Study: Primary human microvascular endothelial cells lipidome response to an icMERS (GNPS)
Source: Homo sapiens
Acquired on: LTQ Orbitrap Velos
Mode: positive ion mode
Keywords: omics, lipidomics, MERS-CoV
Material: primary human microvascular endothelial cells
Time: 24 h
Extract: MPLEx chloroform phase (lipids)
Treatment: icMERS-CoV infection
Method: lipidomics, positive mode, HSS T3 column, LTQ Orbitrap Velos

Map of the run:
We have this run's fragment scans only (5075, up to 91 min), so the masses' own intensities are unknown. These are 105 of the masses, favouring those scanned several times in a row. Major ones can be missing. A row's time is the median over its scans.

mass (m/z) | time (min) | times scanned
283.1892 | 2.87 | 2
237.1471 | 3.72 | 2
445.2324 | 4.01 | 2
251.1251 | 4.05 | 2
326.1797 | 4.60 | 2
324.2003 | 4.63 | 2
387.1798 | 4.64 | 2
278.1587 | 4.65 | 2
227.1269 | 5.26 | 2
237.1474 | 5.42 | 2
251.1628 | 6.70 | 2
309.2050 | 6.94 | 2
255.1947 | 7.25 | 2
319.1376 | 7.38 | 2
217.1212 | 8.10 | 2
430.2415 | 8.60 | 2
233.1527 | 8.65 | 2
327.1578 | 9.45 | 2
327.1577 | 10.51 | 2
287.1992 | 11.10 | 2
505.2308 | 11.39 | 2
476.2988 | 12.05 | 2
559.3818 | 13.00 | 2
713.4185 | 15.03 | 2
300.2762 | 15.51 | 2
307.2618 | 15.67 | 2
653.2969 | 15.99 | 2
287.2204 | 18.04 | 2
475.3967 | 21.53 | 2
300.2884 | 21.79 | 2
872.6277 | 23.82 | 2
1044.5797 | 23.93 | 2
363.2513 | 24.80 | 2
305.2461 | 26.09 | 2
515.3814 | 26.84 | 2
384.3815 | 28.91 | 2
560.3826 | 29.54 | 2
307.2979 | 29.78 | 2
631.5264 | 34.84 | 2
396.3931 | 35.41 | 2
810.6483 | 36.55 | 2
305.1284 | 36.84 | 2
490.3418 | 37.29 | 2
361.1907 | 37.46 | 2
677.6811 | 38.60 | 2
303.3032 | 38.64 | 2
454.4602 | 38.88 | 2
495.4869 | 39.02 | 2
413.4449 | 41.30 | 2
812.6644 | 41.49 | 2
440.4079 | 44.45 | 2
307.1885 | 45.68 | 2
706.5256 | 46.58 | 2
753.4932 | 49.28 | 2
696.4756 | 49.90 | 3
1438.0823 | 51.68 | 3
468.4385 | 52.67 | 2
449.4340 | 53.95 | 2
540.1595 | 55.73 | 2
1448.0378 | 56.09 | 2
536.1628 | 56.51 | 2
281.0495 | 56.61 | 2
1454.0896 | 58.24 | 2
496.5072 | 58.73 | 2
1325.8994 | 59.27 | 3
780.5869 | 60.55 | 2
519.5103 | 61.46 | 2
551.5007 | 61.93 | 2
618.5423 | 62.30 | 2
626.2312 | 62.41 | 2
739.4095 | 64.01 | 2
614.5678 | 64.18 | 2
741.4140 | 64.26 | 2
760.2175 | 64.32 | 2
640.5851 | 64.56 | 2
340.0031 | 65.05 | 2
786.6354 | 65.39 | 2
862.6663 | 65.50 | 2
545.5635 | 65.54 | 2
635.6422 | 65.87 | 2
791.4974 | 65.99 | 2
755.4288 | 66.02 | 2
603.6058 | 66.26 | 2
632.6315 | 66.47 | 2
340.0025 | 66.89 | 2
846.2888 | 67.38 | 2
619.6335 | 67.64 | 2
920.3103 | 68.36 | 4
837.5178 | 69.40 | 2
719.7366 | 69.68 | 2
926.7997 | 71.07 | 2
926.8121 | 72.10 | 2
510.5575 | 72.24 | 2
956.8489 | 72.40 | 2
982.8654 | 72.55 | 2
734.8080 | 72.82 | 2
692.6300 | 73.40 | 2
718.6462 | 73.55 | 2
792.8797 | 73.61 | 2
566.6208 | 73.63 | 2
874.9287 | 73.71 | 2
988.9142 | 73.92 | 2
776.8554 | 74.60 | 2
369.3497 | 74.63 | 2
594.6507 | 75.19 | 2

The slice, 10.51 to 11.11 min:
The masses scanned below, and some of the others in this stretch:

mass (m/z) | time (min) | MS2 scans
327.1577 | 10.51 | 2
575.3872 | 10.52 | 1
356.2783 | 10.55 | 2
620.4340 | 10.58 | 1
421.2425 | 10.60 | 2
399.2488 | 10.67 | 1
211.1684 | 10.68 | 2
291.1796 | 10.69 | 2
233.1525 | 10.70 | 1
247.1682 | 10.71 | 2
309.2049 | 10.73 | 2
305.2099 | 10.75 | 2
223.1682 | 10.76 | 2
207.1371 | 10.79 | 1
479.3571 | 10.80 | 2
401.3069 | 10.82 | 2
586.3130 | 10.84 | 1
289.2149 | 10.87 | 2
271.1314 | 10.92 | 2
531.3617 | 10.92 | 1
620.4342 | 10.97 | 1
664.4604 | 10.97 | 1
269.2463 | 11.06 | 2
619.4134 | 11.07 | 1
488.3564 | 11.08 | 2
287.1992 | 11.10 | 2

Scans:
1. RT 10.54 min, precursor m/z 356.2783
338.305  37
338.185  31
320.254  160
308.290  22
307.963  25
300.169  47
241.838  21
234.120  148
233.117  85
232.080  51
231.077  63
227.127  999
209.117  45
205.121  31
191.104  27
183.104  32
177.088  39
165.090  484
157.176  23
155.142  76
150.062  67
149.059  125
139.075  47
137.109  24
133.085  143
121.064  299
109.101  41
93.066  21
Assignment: Likely formula C20H34O4 ([M+NH4]+, ion C20H38NO4+). Estimated probability 0.95.
Candidates for C20H34O4 [M+NH4]+, with the chance of each:
- CC(C)(C)CC(C)(C)c1ccc(OCCOCCOCCO)cc1: 0.62
- CCCCCC(C)(C)c1ccc(OCCOCCOCCO)cc1: 0.06
- other: 0.32
Peak assignments:
- m/z 109.101 C8H13+
- m/z 121.064 C8H9O+
- m/z 139.075 C8H11O2+
- m/z 149.059 C9H9O2+
- m/z 155.142 C10H19O+
- m/z 165.090 C10H13O2+
- m/z 227.127 C12H19O4+

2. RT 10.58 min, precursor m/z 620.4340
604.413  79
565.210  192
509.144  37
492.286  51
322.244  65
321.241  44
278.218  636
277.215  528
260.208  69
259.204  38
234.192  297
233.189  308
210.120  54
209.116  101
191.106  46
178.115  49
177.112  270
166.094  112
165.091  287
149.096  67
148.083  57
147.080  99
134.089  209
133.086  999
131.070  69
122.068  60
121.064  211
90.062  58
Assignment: Likely formula C32H58O10 ([M+NH4]+, ion C32H62NO10+). Estimated probability 0.97.
Candidates for C32H58O10 [M+NH4]+, with the chance of each:
- Igepal CA, CC(C)(C)CC(C)(C)c1ccc(OCCOCCOCCOCCOCCOCCOCCOCCOCCO)cc1: 0.44
- CCCCCCCCc1ccc(OCCOCCOCCOCCOCCOCCOCCOCCOCCO)cc1: 0.08
- other: 0.48
Peak assignments:
- m/z 121.064 C8H9O+
- m/z 131.070 C6H11O3+
- m/z 133.086 C6H13O3+
- m/z 147.080 C10H11O+
- m/z 149.096 C10H13O+
- m/z 165.091 C10H13O2+
- m/z 177.112 C8H17O4+
- m/z 191.106 C12H15O2+
- m/z 209.116 C12H17O3+
- m/z 233.189 C16H25O+
- m/z 277.215 C18H29O2+
- m/z 321.241 C20H33O3+

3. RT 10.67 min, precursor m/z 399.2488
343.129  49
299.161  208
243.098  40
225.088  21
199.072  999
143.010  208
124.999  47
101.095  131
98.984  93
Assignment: Neutral formula C18H39O7P ([M+H]+); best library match Tri(butoxyethyl)phosphate, SMILES CCCCOCCOP(=O)(OCCOCCCC)OCCOCCCC. Class: Organic phosphoric acids and derivatives.
Peak assignments:
- m/z 98.984 H4O4P+
- m/z 101.095 C6H13O+
- m/z 124.999 C2H6O4P+
- m/z 143.010 C2H8O5P+
- m/z 199.072 C6H16O5P+
- m/z 225.088 C8H18O5P+
- m/z 243.098 C8H20O6P+
- m/z 299.161 C12H28O6P+

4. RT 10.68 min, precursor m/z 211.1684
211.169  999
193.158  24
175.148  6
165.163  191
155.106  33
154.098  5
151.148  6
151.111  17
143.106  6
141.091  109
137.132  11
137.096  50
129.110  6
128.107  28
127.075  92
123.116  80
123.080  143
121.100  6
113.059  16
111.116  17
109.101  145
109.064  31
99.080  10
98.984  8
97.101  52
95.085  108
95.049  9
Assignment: Likely formula C13H22O2 ([M+H]+, ion C13H23O2+). Estimated probability 0.94.
Candidates for C13H22O2 [M+H]+, with the chance of each:
- 2-heptyl-3,4-dimethyl-2H-furan-5-one, CCCCCCCC1OC(=O)C(C)=C1C: 0.18
- 5-methyl-3-(5-methylheptyl)furan-2(5H)-one, CCC(C)CCCCC1=CC(C)OC1=O: 0.07
- other: 0.75
Peak assignments:
- m/z 95.049 C6H7O+
- m/z 95.085 C7H11+
- m/z 97.101 C7H13+
- m/z 99.080 C6H11O+
- m/z 109.064 C7H9O+
- m/z 109.101 C8H13+
- m/z 111.116 C8H15+
- m/z 113.059 C6H9O2+ (C7H14 lost)
- m/z 123.080 C8H11O+ (C5H12O lost)
- m/z 123.116 C9H15+ (C4H8O2 lost)
- m/z 127.075 C7H11O2+ (C6H12 lost)
- m/z 137.096 C9H13O+ (C4H10O lost)
- m/z 137.132 C10H17+ (C3H6O2 lost)
- m/z 141.091 C8H13O2+ (C5H10 lost)
- m/z 151.111 C10H15O+ (C3H8O lost)
- m/z 155.106 C9H15O2+ (C4H8 lost)
- m/z 165.163 C12H21+ (CH2O2 lost)
- m/z 193.158 C13H21O+ (H2O lost)
- m/z 211.169 C13H23O2+ precursor

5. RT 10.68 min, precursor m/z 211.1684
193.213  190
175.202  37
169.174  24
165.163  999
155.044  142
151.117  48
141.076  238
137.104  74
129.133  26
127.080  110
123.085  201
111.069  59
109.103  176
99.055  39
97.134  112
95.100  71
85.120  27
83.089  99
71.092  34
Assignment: Likely formula C13H22O2 ([M+H]+, ion C13H23O2+).

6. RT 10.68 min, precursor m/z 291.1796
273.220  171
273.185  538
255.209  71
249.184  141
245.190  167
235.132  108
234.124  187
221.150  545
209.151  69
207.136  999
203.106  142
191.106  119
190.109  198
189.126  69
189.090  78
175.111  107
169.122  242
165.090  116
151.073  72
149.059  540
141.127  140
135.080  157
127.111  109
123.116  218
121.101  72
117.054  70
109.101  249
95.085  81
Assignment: Low-mass fragments fit 169.122 C10H17O2+, 141.127 C9H17O+, 127.111 C8H15O+, 123.116 C9H15+, 117.054 C5H9O3+, 109.101 C8H13+, 95.085 C7H11+. Formula: undetermined. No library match.

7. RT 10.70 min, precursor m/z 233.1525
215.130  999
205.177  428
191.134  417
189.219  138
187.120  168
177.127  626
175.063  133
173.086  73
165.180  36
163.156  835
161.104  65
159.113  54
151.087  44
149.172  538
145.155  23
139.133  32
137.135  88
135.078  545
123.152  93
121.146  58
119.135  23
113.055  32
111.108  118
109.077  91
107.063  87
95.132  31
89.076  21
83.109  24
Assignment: Best ion formula, uncertain: C15H21O2+. Much of the strong signal is not assigned to this ion.

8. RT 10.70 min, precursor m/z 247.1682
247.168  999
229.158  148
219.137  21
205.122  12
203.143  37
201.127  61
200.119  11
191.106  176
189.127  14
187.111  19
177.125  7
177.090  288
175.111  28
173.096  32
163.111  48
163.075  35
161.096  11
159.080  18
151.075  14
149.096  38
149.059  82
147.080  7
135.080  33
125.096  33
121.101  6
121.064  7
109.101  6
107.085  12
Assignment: Likely formula C16H22O2 ([M+H]+, ion C16H23O2+). Estimated probability 0.93.
Peak assignments:
- m/z 107.085 C8H11+
- m/z 125.096 C8H13O+
- m/z 135.080 C9H11O+
- m/z 149.059 C9H9O2+ (C7H14 lost)
- m/z 149.096 C10H13O+ (C6H10O lost)
- m/z 151.075 C9H11O2+ (C7H12 lost)
- m/z 159.080 C11H11O+ (C5H12O lost)
- m/z 163.075 C10H11O2+ (C6H12 lost)
- m/z 163.111 C11H15O+ (C5H8O lost)
- m/z 173.096 C12H13O+ (C4H10O lost)
- m/z 175.111 C12H15O+ (C4H8O lost)
- m/z 177.090 C11H13O2+ (C5H10 lost)
- m/z 187.111 C13H15O+ (C3H8O lost)
- m/z 189.127 C13H17O+ (C3H6O lost)
- m/z 191.106 C12H15O2+ (C4H8 lost)
- m/z 201.127 C14H17O+ (C2H6O lost)
- m/z 203.143 C14H19O+ (C2H4O lost)
- m/z 205.122 C13H17O2+ (C3H6 lost)
- m/z 219.137 C14H19O2+ (C2H4 lost)
- m/z 229.158 C16H21O+ (H2O lost)
- m/z 247.168 C16H23O2+ precursor

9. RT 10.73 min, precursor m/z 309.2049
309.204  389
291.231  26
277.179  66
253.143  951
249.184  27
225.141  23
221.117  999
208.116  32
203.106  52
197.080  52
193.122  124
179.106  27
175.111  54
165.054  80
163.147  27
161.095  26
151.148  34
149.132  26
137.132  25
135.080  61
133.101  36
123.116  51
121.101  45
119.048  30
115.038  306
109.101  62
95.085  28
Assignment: Composition C18H29O4+; not identified further. Estimated probability 0.99.
Peak assignments:
- m/z 109.101 C8H13+
- m/z 115.038 C5H7O3+
- m/z 121.101 C9H13+
- m/z 123.116 C9H15+
- m/z 135.080 C9H11O+
- m/z 165.054 C9H9O3+
- m/z 175.111 C12H15O+
- m/z 193.122 C12H17O2+
- m/z 197.080 C10H13O4+
- m/z 221.117 C13H17O3+ (C5H12O lost)
- m/z 253.143 C14H21O4+ (C4H8 lost)
- m/z 277.179 C17H25O3+ (CH4O lost)
- m/z 309.204 C18H29O4+ precursor

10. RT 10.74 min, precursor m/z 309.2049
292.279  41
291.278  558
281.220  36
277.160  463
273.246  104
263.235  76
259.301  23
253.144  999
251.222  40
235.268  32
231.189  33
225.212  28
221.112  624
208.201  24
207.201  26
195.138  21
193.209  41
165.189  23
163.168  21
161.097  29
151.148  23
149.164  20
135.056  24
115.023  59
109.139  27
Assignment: Composition C18H29O4+; not identified further. A better scan would help confirm this. Much of the strong signal is not assigned to this ion.

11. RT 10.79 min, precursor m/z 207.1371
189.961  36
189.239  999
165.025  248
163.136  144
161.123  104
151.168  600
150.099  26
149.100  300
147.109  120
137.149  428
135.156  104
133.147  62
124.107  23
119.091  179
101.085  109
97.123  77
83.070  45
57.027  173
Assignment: Composition C13H19O2+; not identified further. A better scan would help confirm this. Much of the strong signal is not assigned to this ion.

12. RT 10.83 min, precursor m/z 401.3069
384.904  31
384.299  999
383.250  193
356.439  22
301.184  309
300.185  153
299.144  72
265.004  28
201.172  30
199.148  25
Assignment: Best ion formula, uncertain: C22H42NO5+. The selected precursor is its M+1 isotope peak.

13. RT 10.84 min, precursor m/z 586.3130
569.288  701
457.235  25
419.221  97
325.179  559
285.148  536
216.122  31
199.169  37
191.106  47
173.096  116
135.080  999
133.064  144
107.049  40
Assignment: Composition C36H44NO6+; not identified further. Estimated probability 0.98. Likely class: Benzene and substituted derivatives.
Peak assignments:
- m/z 107.049 C7H7O+
- m/z 133.064 C9H9O+
- m/z 135.080 C9H11O+
- m/z 173.096 C12H13O+
- m/z 191.106 C12H15O2+
- m/z 285.148 C18H21O3+
- m/z 325.179 C21H25O3+
- m/z 419.221 C27H31O4+
- m/z 569.288 C36H41O6+ (NH3 lost)

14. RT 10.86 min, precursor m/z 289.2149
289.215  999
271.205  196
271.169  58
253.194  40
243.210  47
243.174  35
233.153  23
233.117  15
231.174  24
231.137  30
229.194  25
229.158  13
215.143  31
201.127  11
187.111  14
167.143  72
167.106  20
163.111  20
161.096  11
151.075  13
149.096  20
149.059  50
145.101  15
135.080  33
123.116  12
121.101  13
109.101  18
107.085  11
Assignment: Composition C19H29O2+; not identified further. Estimated probability 1.00.
Peak assignments:
- m/z 107.085 C8H11+
- m/z 109.101 C8H13+
- m/z 121.101 C9H13+
- m/z 123.116 C9H15+
- m/z 135.080 C9H11O+
- m/z 145.101 C11H13+
- m/z 149.059 C9H9O2+
- m/z 149.096 C10H13O+
- m/z 151.075 C9H11O2+
- m/z 161.096 C11H13O+
- m/z 163.111 C11H15O+
- m/z 167.106 C10H15O2+
- m/z 167.143 C11H19O+
- m/z 187.111 C13H15O+
- m/z 201.127 C14H17O+ (C5H12O lost)
- m/z 215.143 C15H19O+ (C4H10O lost)
- m/z 229.158 C16H21O+ (C3H8O lost)
- m/z 229.194 C17H25+ (C2H4O2 lost)
- m/z 231.137 C15H19O2+ (C4H10 lost)
- m/z 231.174 C16H23O+ (C3H6O lost)
- m/z 233.153 C15H21O2+ (C4H8 lost)
- m/z 243.174 C17H23O+ (C2H6O lost)
- m/z 243.210 C18H27+ (CH2O2 lost)
- m/z 253.194 C19H25+ (2 H2O lost)
- m/z 271.205 C19H27O+ (H2O lost)
- m/z 289.215 C19H29O2+ precursor

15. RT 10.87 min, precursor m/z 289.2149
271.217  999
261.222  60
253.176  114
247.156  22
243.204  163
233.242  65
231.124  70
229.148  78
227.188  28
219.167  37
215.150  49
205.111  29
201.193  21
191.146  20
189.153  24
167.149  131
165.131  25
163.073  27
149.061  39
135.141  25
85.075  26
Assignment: Composition C19H29O2+; not identified further. A better scan would help confirm this. Much of the strong signal is not assigned to this ion.

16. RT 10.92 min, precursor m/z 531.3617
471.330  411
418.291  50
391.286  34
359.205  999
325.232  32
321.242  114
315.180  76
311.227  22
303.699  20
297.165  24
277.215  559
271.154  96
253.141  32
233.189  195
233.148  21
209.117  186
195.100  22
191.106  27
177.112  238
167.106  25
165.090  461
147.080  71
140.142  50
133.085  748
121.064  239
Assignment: Best ion formula, uncertain: C27H51N2O8+. Estimated probability 0.58.
Candidates for C27H47NO8 [M+NH4]+, with the chance of each:
- CC(C)(C)CC(C)(C)c1ccc(OCCOCCOCCOCCOCCOCCOC(N)=O)cc1 (in silico): 0.20
- other: 0.80
Peak assignments:
- m/z 121.064 C8H9O+
- m/z 140.142 C9H18N+
- m/z 147.080 C10H11O+
- m/z 165.090 C10H13O2+
- m/z 209.117 C12H17O3+
- m/z 233.189 C16H25O+
- m/z 271.154 C14H23O5+
- m/z 277.215 C18H29O2+
- m/z 315.180 C16H27O6+
- m/z 321.242 C20H33O3+
- m/z 359.205 C18H31O7+
- m/z 471.330 C26H47O7+ (CH4N2O lost)

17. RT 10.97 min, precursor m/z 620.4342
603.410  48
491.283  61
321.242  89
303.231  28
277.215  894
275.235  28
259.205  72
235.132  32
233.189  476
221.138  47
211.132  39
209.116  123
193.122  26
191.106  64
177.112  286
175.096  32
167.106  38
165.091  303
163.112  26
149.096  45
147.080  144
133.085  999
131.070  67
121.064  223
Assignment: Likely formula C32H58O10 ([M+NH4]+, ion C32H62NO10+). Estimated probability 1.00. Likely class: Benzene and substituted derivatives.
Candidates for C32H58O10 [M+NH4]+, with the chance of each:
- Igepal CA, CC(C)(C)CC(C)(C)c1ccc(OCCOCCOCCOCCOCCOCCOCCOCCOCCO)cc1: 0.44
- CCCCCCCCc1ccc(OCCOCCOCCOCCOCCOCCOCCOCCOCCO)cc1: 0.14
- other: 0.42
Peak assignments:
- m/z 121.064 C8H9O+
- m/z 131.070 C6H11O3+
- m/z 133.085 C6H13O3+
- m/z 147.080 C10H11O+
- m/z 149.096 C10H13O+
- m/z 165.091 C10H13O2+
- m/z 177.112 C8H17O4+
- m/z 191.106 C12H15O2+
- m/z 209.116 C12H17O3+
- m/z 221.138 C10H21O5+
- m/z 233.189 C16H25O+
- m/z 259.205 C18H27O+
- m/z 277.215 C18H29O2+
- m/z 321.242 C20H33O3+
- m/z 491.283 C24H43O10+
- m/z 603.410 C32H59O10+ (NH3 lost)

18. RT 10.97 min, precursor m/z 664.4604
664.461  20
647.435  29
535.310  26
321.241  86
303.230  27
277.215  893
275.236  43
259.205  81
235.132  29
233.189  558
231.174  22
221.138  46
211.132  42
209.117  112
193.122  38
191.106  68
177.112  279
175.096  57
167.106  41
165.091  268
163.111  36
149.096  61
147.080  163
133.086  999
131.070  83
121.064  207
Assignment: Likely formula C34H62O11 ([M+NH4]+, ion C34H66NO11+). Estimated probability 0.97. Likely class: Benzene and substituted derivatives.
Candidates for C34H62O11 [M+NH4]+, with the chance of each:
- Oxtoxynol-10, CC(C)(C)CC(C)(C)c1ccc(OCCOCCOCCOCCOCCOCCOCCOCCOCCOCCO)cc1: 0.47
- CCCCCCCCc1ccc(OCCOCCOCCOCCOCCOCCOCCOCCOCCOCCO)cc1: 0.09
- CCCCCC(C)(C)c1ccc(OCCOCCOCCOCCOCCOCCOCCOCCOCCOCCO)cc1: 0.03
- other: 0.41
Peak assignments:
- m/z 121.064 C8H9O+
- m/z 131.070 C6H11O3+
- m/z 133.086 C6H13O3+
- m/z 147.080 C10H11O+
- m/z 149.096 C10H13O+
- m/z 165.091 C10H13O2+
- m/z 167.106 C10H15O2+
- m/z 175.096 C8H15O4+
- m/z 177.112 C8H17O4+
- m/z 191.106 C12H15O2+
- m/z 209.117 C12H17O3+
- m/z 211.132 C12H19O3+
- m/z 221.138 C10H21O5+
- m/z 233.189 C16H25O+
- m/z 259.205 C18H27O+
- m/z 275.236 C19H31O+
- m/z 277.215 C18H29O2+
- m/z 321.241 C20H33O3+
- m/z 664.461 C34H66NO11+ precursor

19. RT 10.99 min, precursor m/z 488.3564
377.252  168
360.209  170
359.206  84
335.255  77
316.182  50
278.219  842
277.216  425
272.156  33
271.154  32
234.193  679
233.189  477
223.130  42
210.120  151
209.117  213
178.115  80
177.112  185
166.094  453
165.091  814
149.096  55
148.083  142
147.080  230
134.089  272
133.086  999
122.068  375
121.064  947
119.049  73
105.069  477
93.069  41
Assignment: Tentatively CC(C)(C)CC(C)(C)c1ccc(OCCOCCOCCOCCOCCOCCO)cc1 (C26H46O7, [M+NH4]+). Estimated probability 0.63. Likely class: Benzene and substituted derivatives.
Candidates for C26H46O7 [M+NH4]+, with the chance of each:
- CC(C)(C)CC(C)(C)c1ccc(OCCOCCOCCOCCOCCOCCO)cc1: 0.63
- other: 0.37
Peak assignments:
- m/z 93.069 C7H9+
- m/z 105.069 C8H9+
- m/z 119.049 C8H7O+
- m/z 121.064 C8H9O+
- m/z 147.080 C10H11O+
- m/z 149.096 C10H13O+
- m/z 165.091 C10H13O2+
- m/z 209.117 C12H17O3+
- m/z 233.189 C16H25O+
- m/z 359.206 C18H31O7+
- m/z 377.252 C19H37O7+

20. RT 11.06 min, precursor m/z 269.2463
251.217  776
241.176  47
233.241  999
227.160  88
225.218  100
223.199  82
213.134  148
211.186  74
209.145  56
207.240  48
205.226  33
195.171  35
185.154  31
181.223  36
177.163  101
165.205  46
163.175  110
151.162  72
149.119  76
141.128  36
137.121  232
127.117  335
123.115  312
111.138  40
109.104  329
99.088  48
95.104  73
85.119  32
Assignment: Composition C17H33O2+; not identified further. A better scan would help confirm this. Much of the strong signal is not assigned to this ion.

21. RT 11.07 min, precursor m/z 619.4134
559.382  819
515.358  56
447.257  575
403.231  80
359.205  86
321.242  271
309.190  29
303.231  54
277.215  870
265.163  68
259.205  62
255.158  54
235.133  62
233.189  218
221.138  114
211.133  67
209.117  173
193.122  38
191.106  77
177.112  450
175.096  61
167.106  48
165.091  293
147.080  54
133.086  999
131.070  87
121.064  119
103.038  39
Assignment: Low-mass fragments fit 133.086 C6H13O3+, 131.070 C6H11O3+, 121.064 C8H9O+. Often a marker: 133.086 (polyethylene glycol unit); isomers are possible. Ranked ion formulas (unconfirmed): C31H59N2O10+, score 0.49. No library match.

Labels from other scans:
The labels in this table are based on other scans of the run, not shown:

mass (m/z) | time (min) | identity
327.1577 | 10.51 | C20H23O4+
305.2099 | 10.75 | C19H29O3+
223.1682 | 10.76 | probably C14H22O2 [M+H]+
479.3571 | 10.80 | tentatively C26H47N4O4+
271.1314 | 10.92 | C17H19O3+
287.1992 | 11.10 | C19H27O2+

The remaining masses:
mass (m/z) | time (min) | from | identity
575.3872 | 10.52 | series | likely a PEG-type polymer or detergent, in a series with steps of C2H4O
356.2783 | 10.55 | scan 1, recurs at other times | probably C20H34O4 [M+NH4]+ (perhaps background, or a peak's tail)
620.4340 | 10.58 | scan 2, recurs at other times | probably C32H58O10 [M+NH4]+ (perhaps background, or a peak's tail)
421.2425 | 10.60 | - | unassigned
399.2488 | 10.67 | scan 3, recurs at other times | putatively Tri(butoxyethyl)phosphate, C18H39O7P [M+H]+, usually a lab contaminant (perhaps background, or a peak's tail)
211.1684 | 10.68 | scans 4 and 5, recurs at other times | probably C13H22O2 [M+H]+ (perhaps background, or a peak's tail)
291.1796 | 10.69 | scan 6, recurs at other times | unassigned (perhaps background, or a peak's tail)
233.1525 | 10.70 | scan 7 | tentatively C15H21O2+ (the spectrum may be mixed)
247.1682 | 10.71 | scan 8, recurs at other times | probably C16H22O2 [M+H]+ (perhaps background, or a peak's tail)
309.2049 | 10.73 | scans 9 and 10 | C18H29O4+
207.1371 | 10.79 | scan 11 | probably C13H19O2+ (the spectrum may be mixed)
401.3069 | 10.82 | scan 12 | perhaps an isotope peak of C22H42NO5+
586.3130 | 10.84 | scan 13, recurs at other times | C36H44NO6+ (perhaps background, or a peak's tail)
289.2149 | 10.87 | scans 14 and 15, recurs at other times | C19H29O2+ (perhaps background, or a peak's tail)
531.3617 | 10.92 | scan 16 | tentatively C27H51N2O8+
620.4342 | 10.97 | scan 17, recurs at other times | probably C32H58O10 [M+NH4]+ (perhaps background, or a peak's tail)
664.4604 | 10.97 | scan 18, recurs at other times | probably C34H62O11 [M+NH4]+ (perhaps background, or a peak's tail)
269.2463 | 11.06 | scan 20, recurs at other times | probably C17H33O2+ (the spectrum may be mixed) (perhaps background, or a peak's tail)
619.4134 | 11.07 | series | likely a PEG-type polymer or detergent, in a series with steps of C2H4O
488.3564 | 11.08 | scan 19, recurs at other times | tentatively CC(C)(C)CC(C)(C)c1ccc(OCCOCCOCCOCCOCCOCCO)cc1, C26H46O7 [M+NH4]+, usually a lab contaminant (perhaps background, or a peak's tail)